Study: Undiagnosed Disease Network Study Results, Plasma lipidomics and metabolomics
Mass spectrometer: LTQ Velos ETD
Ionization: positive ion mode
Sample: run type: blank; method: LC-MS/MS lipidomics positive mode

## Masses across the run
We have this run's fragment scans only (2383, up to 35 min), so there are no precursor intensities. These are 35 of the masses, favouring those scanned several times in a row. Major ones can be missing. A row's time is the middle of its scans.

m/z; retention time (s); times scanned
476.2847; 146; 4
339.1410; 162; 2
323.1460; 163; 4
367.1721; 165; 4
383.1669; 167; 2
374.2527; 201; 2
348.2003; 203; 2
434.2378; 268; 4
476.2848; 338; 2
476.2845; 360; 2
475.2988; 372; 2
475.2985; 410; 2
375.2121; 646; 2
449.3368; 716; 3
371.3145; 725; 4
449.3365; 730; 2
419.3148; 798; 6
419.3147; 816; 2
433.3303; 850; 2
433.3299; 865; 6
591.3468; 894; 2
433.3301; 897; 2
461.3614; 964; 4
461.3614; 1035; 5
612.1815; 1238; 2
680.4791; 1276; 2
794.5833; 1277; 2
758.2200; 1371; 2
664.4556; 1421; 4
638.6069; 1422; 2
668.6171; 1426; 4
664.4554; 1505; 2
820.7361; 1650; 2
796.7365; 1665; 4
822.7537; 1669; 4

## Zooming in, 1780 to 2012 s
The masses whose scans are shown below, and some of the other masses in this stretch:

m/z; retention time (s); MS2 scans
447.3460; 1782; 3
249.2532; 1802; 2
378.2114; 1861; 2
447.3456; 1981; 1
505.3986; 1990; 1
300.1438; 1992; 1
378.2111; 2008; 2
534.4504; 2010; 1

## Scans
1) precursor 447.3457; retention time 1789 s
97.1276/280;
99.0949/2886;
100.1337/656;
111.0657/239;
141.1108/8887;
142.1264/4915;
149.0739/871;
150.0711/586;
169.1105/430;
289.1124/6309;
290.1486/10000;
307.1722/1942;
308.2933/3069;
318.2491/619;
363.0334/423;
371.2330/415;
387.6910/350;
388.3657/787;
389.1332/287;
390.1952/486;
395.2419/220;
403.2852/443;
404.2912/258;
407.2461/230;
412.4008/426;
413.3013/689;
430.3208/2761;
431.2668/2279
Tentative composition C28H47O4+. This scan alone may not settle the call. Some main peaks are unassigned, so the spectrum may be mixed.

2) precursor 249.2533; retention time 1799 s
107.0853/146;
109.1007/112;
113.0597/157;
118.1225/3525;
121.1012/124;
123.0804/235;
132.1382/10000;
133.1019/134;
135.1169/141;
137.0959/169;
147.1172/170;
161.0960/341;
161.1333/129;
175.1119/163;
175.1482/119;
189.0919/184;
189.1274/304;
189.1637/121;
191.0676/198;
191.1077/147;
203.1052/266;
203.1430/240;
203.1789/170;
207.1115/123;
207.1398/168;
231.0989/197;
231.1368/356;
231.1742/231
Small ions: 132.1382 C7H18NO+, 118.1225 C6H16NO+.

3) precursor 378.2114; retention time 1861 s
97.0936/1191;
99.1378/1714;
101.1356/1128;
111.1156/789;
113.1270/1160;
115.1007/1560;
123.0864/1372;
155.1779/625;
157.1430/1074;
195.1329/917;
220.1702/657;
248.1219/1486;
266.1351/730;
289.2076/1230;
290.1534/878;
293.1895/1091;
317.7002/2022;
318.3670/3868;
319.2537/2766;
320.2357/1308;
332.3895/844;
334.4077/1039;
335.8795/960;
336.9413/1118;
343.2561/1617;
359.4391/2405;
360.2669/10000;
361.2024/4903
Tentative composition C17H32NO8+. This scan alone may not settle the call.

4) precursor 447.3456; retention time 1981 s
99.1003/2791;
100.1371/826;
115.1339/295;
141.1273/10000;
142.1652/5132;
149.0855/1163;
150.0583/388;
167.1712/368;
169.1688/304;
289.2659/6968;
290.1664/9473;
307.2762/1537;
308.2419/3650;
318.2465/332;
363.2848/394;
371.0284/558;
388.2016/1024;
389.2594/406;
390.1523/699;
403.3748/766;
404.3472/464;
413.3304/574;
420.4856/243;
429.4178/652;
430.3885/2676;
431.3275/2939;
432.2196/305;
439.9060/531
Tentative composition C28H47O4+. Some main peaks are unassigned, so the spectrum may be mixed.

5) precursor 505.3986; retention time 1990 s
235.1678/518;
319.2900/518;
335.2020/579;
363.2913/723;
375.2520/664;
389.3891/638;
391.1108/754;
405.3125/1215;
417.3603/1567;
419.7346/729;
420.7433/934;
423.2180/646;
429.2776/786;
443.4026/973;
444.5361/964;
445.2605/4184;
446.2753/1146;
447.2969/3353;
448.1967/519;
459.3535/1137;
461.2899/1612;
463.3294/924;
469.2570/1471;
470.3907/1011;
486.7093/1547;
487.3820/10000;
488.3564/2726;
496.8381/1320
Tentative composition C30H53N2O4+.

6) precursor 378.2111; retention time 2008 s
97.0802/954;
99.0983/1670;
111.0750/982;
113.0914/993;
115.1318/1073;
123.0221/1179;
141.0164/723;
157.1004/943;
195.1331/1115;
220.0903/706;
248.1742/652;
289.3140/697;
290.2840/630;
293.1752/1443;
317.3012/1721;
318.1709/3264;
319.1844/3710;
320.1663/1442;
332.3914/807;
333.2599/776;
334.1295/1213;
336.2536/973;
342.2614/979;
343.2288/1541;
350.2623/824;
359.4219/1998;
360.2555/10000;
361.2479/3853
Small ions: 157.1004 C12H13+.

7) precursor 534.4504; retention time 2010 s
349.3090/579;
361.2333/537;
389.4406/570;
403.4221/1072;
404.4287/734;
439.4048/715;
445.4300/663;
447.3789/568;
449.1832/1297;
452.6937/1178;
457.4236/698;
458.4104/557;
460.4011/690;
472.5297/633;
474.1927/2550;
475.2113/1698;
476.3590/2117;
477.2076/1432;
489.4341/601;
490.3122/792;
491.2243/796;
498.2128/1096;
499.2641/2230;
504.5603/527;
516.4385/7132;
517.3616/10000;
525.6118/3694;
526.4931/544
Tentative composition C33H60NO4+.

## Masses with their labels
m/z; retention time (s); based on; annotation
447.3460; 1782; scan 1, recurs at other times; tentatively C28H47O4+ (the spectrum may be mixed) (perhaps background, or a peak's tail)
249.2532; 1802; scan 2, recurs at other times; not assigned (perhaps background, or a peak's tail)
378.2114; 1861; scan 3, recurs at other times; tentatively C17H32NO8+ (perhaps background, or a peak's tail)
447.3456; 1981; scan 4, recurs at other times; tentatively C28H47O4+ (the spectrum may be mixed) (perhaps background, or a peak's tail)
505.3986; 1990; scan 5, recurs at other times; tentatively C30H53N2O4+ (perhaps background, or a peak's tail)
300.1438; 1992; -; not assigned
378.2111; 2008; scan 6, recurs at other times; not assigned (perhaps background, or a peak's tail)
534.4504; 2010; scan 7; tentatively C33H60NO4+